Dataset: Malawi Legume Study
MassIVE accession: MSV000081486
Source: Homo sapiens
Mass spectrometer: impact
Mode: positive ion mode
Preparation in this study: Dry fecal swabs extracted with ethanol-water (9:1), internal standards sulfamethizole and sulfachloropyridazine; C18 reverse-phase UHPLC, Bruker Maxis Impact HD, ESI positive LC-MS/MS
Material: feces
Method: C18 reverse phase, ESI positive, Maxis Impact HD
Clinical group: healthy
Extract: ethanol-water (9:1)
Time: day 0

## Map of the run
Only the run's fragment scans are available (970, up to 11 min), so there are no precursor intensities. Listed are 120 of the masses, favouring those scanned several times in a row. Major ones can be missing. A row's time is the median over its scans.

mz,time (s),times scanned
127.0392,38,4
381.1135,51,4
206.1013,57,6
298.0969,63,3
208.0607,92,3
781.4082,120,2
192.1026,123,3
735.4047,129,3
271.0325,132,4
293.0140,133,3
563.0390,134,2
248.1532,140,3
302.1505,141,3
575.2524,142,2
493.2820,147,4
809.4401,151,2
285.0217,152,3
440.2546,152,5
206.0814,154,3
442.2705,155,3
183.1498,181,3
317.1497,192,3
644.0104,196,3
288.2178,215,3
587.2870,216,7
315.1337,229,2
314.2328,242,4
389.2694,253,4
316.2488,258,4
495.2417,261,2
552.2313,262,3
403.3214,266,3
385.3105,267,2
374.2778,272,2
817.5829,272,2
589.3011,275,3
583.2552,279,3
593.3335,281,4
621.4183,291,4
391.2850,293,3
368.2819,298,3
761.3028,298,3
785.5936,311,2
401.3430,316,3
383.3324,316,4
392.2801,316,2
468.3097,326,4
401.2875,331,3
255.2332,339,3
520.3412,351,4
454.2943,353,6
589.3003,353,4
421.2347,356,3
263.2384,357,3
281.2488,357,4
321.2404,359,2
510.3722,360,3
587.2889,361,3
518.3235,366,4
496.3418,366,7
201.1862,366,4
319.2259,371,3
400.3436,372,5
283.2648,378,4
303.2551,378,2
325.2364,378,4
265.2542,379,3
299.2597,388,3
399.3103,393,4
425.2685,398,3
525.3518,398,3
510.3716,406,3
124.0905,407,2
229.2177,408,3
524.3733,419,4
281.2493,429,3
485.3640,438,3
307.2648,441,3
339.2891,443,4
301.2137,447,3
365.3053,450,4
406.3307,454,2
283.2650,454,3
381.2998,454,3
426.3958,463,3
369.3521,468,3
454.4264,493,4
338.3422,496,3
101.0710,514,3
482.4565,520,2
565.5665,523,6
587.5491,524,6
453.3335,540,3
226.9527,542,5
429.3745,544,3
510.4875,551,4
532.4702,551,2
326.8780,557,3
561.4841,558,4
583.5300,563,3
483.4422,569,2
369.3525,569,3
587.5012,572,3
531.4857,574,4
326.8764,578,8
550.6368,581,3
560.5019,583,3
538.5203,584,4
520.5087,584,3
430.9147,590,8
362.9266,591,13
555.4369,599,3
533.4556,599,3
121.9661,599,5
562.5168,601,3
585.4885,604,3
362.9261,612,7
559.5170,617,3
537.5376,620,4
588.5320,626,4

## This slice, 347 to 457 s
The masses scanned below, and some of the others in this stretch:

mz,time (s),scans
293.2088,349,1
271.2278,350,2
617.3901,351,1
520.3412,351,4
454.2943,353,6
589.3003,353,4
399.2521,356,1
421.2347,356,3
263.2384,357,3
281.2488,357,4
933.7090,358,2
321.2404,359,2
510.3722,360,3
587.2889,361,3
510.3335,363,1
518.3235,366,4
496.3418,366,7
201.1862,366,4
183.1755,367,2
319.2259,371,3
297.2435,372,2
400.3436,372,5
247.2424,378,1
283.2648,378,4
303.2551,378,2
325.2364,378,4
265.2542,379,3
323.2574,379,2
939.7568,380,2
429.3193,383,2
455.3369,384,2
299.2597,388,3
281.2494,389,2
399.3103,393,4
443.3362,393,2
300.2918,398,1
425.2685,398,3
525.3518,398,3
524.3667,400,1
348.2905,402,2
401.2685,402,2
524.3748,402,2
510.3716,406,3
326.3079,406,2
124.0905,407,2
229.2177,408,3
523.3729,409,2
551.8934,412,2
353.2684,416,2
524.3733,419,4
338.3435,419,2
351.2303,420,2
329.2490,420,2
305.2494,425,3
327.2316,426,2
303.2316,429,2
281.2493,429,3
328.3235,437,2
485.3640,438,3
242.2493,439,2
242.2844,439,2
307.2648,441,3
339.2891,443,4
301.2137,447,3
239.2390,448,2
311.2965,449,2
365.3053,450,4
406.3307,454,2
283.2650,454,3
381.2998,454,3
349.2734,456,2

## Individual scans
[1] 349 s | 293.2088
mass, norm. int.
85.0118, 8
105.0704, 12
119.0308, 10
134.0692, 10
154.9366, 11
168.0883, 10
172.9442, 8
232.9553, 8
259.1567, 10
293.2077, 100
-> Tentative composition C16H30NaO3+. This ion alone may not settle the call.

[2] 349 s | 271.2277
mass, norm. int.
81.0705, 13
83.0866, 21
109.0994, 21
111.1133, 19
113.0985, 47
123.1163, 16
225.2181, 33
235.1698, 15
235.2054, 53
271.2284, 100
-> Tentative composition C16H31O3+.

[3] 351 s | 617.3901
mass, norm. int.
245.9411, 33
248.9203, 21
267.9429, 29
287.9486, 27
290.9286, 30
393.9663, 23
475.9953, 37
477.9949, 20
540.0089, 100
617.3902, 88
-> Tentative composition C30H58NaO11+. This spectrum alone may not be enough to confirm it. Much of the strong signal is not assigned to this ion.

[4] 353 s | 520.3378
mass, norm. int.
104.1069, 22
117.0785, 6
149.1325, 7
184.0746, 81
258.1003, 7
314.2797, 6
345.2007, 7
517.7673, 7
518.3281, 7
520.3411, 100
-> Tentatively the lipid LPC 18:2 (C26H50NO7P, [M+H]+).
Peak assignments:
104.1069 C5H14NO+
149.1325 C11H17+
184.0746 C5H15NO4P+
520.3411 C26H51NO7P+ (precursor)

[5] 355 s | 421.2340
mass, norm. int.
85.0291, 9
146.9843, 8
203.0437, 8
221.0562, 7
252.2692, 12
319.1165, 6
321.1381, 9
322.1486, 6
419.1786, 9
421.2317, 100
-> Tentative composition C18H39NaO7P+.

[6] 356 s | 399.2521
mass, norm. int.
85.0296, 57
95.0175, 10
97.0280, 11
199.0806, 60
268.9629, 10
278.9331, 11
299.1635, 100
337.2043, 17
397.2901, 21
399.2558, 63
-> Tentative composition C18H40O7P+.
Structure candidates for C18H39O7P [M+H]+, most likely first:
Tri(butoxyethyl)phosphate, CCCCOC(C)OP(=O)(OC(C)OCCCC)OC(C)OCCCC, p=36%
other, p=64%
Peak assignments:
85.0296 C4H5O2+
97.0280 C5H5O2+
299.1635 C12H28O6P+
399.2558 C18H40O7P+ (precursor)

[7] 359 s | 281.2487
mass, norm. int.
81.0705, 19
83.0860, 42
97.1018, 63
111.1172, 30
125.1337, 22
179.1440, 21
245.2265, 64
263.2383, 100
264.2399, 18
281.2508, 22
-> Likely formula C18H32O2 ([M+H]+, ion C18H33O2+).
Peak assignments:
81.0705 C6H9+
83.0860 C6H11+
97.1018 C7H13+
111.1172 C8H15+
125.1337 C9H17+
179.1440 C12H19O+
245.2265 C18H29+ (loss of 2 H2O)
263.2383 C18H31O+ (loss of H2O)
281.2508 C18H33O2+ (precursor)

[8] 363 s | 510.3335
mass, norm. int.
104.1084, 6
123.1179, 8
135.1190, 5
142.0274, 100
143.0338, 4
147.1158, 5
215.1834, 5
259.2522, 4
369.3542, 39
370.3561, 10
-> By mass alone: 135.1190 C10H15+, 123.1179 C9H15+, 104.1084 C5H14NO+.

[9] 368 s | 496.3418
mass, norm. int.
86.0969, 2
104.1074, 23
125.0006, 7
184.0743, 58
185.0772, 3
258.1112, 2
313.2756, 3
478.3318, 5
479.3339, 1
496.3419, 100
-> Fragments are those of a lysophosphatidylcholine. Mass fits LPC 16:0, C24H50NO7P, as [M+H]+. The spectrum gives chain length, not branching or attachment site.
Peak assignments:
104.1074 C5H14NO+
125.0006 C2H6O4P+
184.0743 C5H15NO4P+
313.2756 C19H37O3+
478.3318 C24H49NO6P+ (loss of H2O)
496.3419 C24H51NO7P+ (precursor)

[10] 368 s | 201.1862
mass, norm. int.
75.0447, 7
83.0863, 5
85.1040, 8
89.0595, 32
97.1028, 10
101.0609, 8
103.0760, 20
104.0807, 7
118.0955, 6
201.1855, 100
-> The ion is C12H25O2+.
Peak assignments:
75.0447 C3H7O2+
83.0863 C6H11+
97.1028 C7H13+
101.0609 C5H9O2+
103.0760 C5H11O2+ (loss of C7H14)
201.1855 C12H25O2+ (precursor)

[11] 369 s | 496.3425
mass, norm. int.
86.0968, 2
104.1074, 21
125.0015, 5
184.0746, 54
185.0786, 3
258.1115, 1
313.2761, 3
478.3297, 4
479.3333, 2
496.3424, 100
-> LPC 16:0, C24H50NO7P, [M+H]+; lysophosphatidylcholine by its class-specific fragments. The spectrum gives chain length, not branching or attachment site.
Peak assignments:
86.0968 C5H12N+
104.1074 C5H14NO+
125.0015 C2H6O4P+
184.0746 C5H15NO4P+
313.2761 C19H37O3+
478.3297 C24H49NO6P+ (loss of H2O)
496.3424 C24H51NO7P+ (precursor)

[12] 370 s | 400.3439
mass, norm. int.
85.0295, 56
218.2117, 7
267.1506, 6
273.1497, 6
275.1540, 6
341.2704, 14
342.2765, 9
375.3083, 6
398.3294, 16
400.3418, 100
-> The ion is C23H46NO4+. Likely class: Fatty Acyls.
Peak assignments:
85.0295 C4H5O2+
218.2117 C12H28NO2+
341.2704 C20H37O4+ (loss of C3H9N)
400.3418 C23H46NO4+ (precursor)

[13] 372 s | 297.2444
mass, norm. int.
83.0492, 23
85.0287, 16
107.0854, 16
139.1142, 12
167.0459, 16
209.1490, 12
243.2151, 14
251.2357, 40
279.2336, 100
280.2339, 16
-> The ion is C18H33O3+.
Peak assignments:
83.0492 C5H7O+
85.0287 C4H5O2+
107.0854 C8H11+
279.2336 C18H31O2+ (loss of H2O)

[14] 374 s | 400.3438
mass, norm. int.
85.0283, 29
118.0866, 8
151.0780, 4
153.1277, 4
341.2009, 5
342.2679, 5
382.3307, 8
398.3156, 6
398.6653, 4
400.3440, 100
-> The ion is C23H46NO4+.
Peak assignments:
85.0283 C4H5O2+
118.0866 C5H12NO2+
153.1277 C10H17O+
342.2679 C19H36NO4+ (loss of C4H10)
382.3307 C23H44NO3+ (loss of H2O)
400.3440 C23H46NO4+ (precursor)

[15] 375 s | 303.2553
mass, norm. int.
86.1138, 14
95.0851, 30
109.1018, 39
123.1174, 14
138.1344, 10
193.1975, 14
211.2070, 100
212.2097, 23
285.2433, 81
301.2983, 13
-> Level 3: C17H34O4 | [M+H]+ | MG 14:0 or isomer.
Peak assignments:
95.0851 C7H11+
109.1018 C8H13+
123.1174 C9H15+
193.1975 C14H25+
211.2070 C14H27O+ (loss of C3H8O3)
285.2433 C17H33O3+ (loss of H2O)

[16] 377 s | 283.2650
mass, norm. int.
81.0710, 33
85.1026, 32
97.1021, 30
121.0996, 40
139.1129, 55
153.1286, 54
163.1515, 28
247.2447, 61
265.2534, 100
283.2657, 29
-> The ion is C18H35O2+.
Peak assignments:
81.0710 C6H9+
85.1026 C6H13+
97.1021 C7H13+
139.1129 C9H15O+
153.1286 C10H17O+
247.2447 C18H31+ (loss of 2 H2O)
265.2534 C18H33O+ (loss of H2O)
283.2657 C18H35O2+ (precursor)

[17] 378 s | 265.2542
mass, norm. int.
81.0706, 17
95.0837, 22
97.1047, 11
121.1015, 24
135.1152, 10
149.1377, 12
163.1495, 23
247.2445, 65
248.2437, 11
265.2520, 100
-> The ion is C18H33O+.
Peak assignments:
81.0706 C6H9+
121.1015 C9H13+
163.1495 C12H19+
247.2445 C18H31+ (loss of H2O)
265.2520 C18H33O+ (precursor)

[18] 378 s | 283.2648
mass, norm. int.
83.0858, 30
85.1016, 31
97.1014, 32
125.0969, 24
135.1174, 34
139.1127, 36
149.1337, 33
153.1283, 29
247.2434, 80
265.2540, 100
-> The ion is C18H35O2+.
Peak assignments:
83.0858 C6H11+
85.1016 C6H13+
97.1014 C7H13+
125.0969 C8H13O+
135.1174 C10H15+
139.1127 C9H15O+
149.1337 C11H17+
153.1283 C10H17O+
247.2434 C18H31+ (loss of 2 H2O)
265.2540 C18H33O+ (loss of H2O)

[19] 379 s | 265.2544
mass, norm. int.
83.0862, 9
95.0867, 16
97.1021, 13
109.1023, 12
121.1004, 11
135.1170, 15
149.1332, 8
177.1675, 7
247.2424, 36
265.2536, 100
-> The ion is C18H33O+.
Peak assignments:
83.0862 C6H11+
95.0867 C7H11+
97.1021 C7H13+
109.1023 C8H13+
121.1004 C9H13+
135.1170 C10H15+
149.1332 C11H17+
247.2424 C18H31+ (loss of H2O)
265.2536 C18H33O+ (precursor)

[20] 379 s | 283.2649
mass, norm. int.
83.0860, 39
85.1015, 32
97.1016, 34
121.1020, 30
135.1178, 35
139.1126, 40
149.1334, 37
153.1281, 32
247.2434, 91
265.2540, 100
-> The ion is C18H35O2+.
Peak assignments:
83.0860 C6H11+
85.1015 C6H13+
97.1016 C7H13+
121.1020 C9H13+
135.1178 C10H15+
139.1126 C9H15O+
149.1334 C11H17+
153.1281 C10H17O+
247.2434 C18H31+ (loss of 2 H2O)
265.2540 C18H33O+ (loss of H2O)

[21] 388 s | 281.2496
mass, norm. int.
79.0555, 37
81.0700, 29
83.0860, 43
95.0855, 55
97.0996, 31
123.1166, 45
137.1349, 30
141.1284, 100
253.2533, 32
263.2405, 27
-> The ion is C18H33O2+.
Peak assignments:
79.0555 C6H7+
81.0700 C6H9+
83.0860 C6H11+
95.0855 C7H11+
123.1166 C9H15+
141.1284 C9H17O+
253.2533 C17H33O+ (loss of CO)
263.2405 C18H31O+ (loss of H2O)

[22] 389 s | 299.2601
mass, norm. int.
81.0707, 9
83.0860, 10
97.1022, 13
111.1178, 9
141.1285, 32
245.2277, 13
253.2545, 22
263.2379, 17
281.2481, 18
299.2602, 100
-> The ion is C18H35O3+.
Peak assignments:
81.0707 C6H9+
83.0860 C6H11+
97.1022 C7H13+
111.1178 C8H15+
141.1285 C9H17O+
245.2277 C18H29+ (loss of 3 H2O)
253.2545 C17H33O+ (loss of CH2O2)
263.2379 C18H31O+ (loss of 2 H2O)
281.2481 C18H33O2+ (loss of H2O)
299.2602 C18H35O3+ (precursor)

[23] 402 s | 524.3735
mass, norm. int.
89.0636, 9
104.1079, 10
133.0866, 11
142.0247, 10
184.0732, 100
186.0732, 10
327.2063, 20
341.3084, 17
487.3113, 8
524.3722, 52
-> Fragments are those of a lysophosphatidylcholine. Mass fits LPC 18:0, C26H54NO7P, as [M+H]+.
Peak assignments:
104.1079 C5H14NO+
184.0732 C5H15NO4P+
341.3084 C21H41O3+
524.3722 C26H55NO7P+ (precursor)

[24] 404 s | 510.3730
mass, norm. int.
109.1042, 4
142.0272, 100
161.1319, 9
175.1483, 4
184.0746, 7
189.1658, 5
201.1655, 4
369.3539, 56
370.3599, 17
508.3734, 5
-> The ion is C29H53NO4P+.
Peak assignments:
142.0272 C2H9NO4P+
175.1483 C13H19+
184.0746 C5H15NO4P+
189.1658 C14H21+
201.1655 C15H21+
369.3539 C27H45+

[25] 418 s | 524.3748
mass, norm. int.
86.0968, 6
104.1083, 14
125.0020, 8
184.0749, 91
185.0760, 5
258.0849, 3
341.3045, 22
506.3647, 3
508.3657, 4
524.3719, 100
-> lysophosphatidylcholine; LPC 18:0; C26H54NO7P; [M+H]+.
Peak assignments:
86.0968 C5H12N+
104.1083 C5H14NO+
125.0020 C2H6O4P+
184.0749 C5H15NO4P+
341.3045 C21H41O3+
524.3719 C26H55NO7P+ (precursor)

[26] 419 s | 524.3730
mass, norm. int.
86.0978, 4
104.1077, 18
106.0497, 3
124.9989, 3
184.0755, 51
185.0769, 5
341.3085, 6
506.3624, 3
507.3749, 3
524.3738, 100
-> Lipid: LPC 18:0 (C26H54NO7P, [M+H]+).
Peak assignments:
86.0978 C5H12N+
104.1077 C5H14NO+
106.0497 C3H8NO3+
341.3085 C21H41O3+
506.3624 C26H53NO6P+ (loss of H2O)
524.3738 C26H55NO7P+ (precursor)

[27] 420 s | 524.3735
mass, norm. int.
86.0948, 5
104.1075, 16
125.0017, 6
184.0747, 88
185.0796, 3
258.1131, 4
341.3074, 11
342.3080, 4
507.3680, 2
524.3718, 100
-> Lipid: LPC 18:0 (C26H54NO7P, [M+H]+). Branching and the place of the chain on the backbone are not determined.
Peak assignments:
104.1075 C5H14NO+
125.0017 C2H6O4P+
184.0747 C5H15NO4P+
341.3074 C21H41O3+
524.3718 C26H55NO7P+ (precursor)

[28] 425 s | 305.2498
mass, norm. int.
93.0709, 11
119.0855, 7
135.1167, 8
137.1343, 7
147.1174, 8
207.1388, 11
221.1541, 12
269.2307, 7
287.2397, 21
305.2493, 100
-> The ion is C20H33O2+.
Peak assignments:
93.0709 C7H9+
119.0855 C9H11+
135.1167 C10H15+
137.1343 C10H17+
147.1174 C11H15+
207.1388 C13H19O2+ (loss of C7H14)
221.1541 C14H21O2+ (loss of C6H12)
287.2397 C20H31O+ (loss of H2O)
305.2493 C20H33O2+ (precursor)

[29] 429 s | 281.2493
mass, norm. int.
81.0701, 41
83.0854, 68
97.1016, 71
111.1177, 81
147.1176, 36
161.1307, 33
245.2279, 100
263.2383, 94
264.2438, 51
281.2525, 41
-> Likely formula C18H32O2 ([M+H]+, ion C18H33O2+). Likely class: Fatty Acyls.
Peak assignments:
81.0701 C6H9+
83.0854 C6H11+
97.1016 C7H13+
111.1177 C8H15+
147.1176 C11H15+
245.2279 C18H29+ (loss of 2 H2O)
263.2383 C18H31O+ (loss of H2O)

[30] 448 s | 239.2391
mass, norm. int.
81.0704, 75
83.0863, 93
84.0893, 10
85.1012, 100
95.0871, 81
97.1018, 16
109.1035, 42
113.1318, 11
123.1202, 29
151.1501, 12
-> The ion is C16H31O+.
Peak assignments:
81.0704 C6H9+
83.0863 C6H11+
85.1012 C6H13+
95.0871 C7H11+
97.1018 C7H13+
113.1318 C8H17+
151.1501 C11H19+ (loss of C5H12O)

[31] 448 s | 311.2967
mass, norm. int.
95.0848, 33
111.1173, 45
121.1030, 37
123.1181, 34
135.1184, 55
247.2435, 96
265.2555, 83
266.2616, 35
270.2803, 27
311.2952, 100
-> Likely formula C20H38O2 ([M+H]+, ion C20H39O2+).
Peak assignments:
95.0848 C7H11+
111.1173 C8H15+
121.1030 C9H13+
123.1181 C9H15+
135.1184 C10H15+
247.2435 C18H31+
265.2555 C18H33O+ (loss of C2H6O)
311.2952 C20H39O2+ (precursor)

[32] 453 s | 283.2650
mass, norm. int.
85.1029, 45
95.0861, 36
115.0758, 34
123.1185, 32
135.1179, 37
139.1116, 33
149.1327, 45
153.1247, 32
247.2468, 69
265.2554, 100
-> The ion is C18H35O2+. Likely class: Fatty Acyls.
Peak assignments:
85.1029 C6H13+
95.0861 C7H11+
115.0758 C6H11O2+
123.1185 C9H15+
135.1179 C10H15+
139.1116 C9H15O+
149.1327 C11H17+
265.2554 C18H33O+ (loss of H2O)

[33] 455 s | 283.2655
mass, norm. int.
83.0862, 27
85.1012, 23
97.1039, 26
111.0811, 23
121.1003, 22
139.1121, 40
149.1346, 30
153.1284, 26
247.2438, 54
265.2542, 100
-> The ion is C18H35O2+.
Peak assignments:
83.0862 C6H11+
85.1012 C6H13+
111.0811 C7H11O+
139.1121 C9H15O+
149.1346 C11H17+
153.1284 C10H17O+
247.2438 C18H31+ (loss of 2 H2O)
265.2542 C18H33O+ (loss of H2O)

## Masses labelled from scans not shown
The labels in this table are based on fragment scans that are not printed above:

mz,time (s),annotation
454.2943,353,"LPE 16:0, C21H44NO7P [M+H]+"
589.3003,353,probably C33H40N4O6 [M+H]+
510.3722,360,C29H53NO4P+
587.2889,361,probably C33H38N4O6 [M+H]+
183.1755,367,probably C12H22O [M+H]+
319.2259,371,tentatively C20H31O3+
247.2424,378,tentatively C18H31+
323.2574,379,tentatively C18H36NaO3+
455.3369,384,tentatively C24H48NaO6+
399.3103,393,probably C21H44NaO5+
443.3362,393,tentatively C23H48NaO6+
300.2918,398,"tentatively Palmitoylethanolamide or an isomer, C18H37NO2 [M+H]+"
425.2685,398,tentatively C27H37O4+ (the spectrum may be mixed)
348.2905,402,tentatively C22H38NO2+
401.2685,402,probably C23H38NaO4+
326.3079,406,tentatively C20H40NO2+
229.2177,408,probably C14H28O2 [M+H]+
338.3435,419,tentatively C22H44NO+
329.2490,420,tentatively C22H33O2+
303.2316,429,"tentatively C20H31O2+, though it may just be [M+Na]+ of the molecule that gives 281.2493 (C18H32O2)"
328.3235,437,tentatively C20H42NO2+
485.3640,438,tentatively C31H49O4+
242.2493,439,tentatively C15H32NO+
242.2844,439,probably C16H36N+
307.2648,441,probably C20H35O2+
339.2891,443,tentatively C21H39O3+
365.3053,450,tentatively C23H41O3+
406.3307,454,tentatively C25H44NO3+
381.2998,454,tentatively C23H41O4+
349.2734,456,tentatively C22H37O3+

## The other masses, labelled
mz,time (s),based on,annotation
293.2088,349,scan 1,tentatively C16H30NaO3+
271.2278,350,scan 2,tentatively C16H31O3+
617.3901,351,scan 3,tentatively C30H58NaO11+ (the spectrum may be mixed)
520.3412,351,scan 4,"tentatively LPC 18:2, C26H50NO7P [M+H]+"
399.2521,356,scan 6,tentatively C18H40O7P+
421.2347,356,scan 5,tentatively C18H39NaO7P+
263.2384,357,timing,probably [M+H-H2O]+ of the molecule that gives 281.2488 (C18H32O2)
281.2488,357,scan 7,probably C18H32O2 [M+H]+
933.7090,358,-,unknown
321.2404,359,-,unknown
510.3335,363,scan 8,unknown
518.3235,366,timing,probably [M+Na]+ of the molecule that gives 496.3418 (LPC 16:0)
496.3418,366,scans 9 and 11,"LPC 16:0, C24H50NO7P [M+H]+"
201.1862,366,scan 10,C12H25O2+
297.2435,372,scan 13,C18H33O3+
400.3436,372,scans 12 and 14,C23H46NO4+
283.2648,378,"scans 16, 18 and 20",C18H35O2+
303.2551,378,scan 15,"tentatively MG 14:0 or an isomer, C17H34O4 [M+H]+"
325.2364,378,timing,probably [M+Na]+ of the molecule that gives 303.2551 (tentatively MG 14:0 or an isomer)
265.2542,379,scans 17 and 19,C18H33O+
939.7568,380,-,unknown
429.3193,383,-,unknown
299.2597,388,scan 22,C18H35O3+
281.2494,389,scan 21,C18H33O2+
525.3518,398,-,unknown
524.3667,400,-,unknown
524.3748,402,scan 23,"LPC 18:0, C26H54NO7P [M+H]+"
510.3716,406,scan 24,C29H53NO4P+
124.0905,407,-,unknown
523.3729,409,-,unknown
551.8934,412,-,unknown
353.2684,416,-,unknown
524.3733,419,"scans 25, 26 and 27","LPC 18:0, C26H54NO7P [M+H]+"
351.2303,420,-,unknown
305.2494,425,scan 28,C20H33O2+
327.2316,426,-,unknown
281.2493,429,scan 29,probably C18H32O2 [M+H]+
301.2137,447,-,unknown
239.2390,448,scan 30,C16H31O+
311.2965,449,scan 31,probably C20H38O2 [M+H]+
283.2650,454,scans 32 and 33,C18H35O2+

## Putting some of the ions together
- At 357 s, 2 masses probably come from one molecule, C18H32O2: 281.2488 [M+H]+ and 263.2384 [M+H-H2O]+.
- At 366 s, 2 masses probably come from one molecule, LPC 16:0 (C24H50NO7P): 496.3418 [M+H]+ and 518.3235 [M+Na]+.
- At 378 s, 2 masses probably come from one molecule, tentatively MG 14:0 or an isomer (C17H34O4): 303.2551 [M+H]+ and 325.2364 [M+Na]+.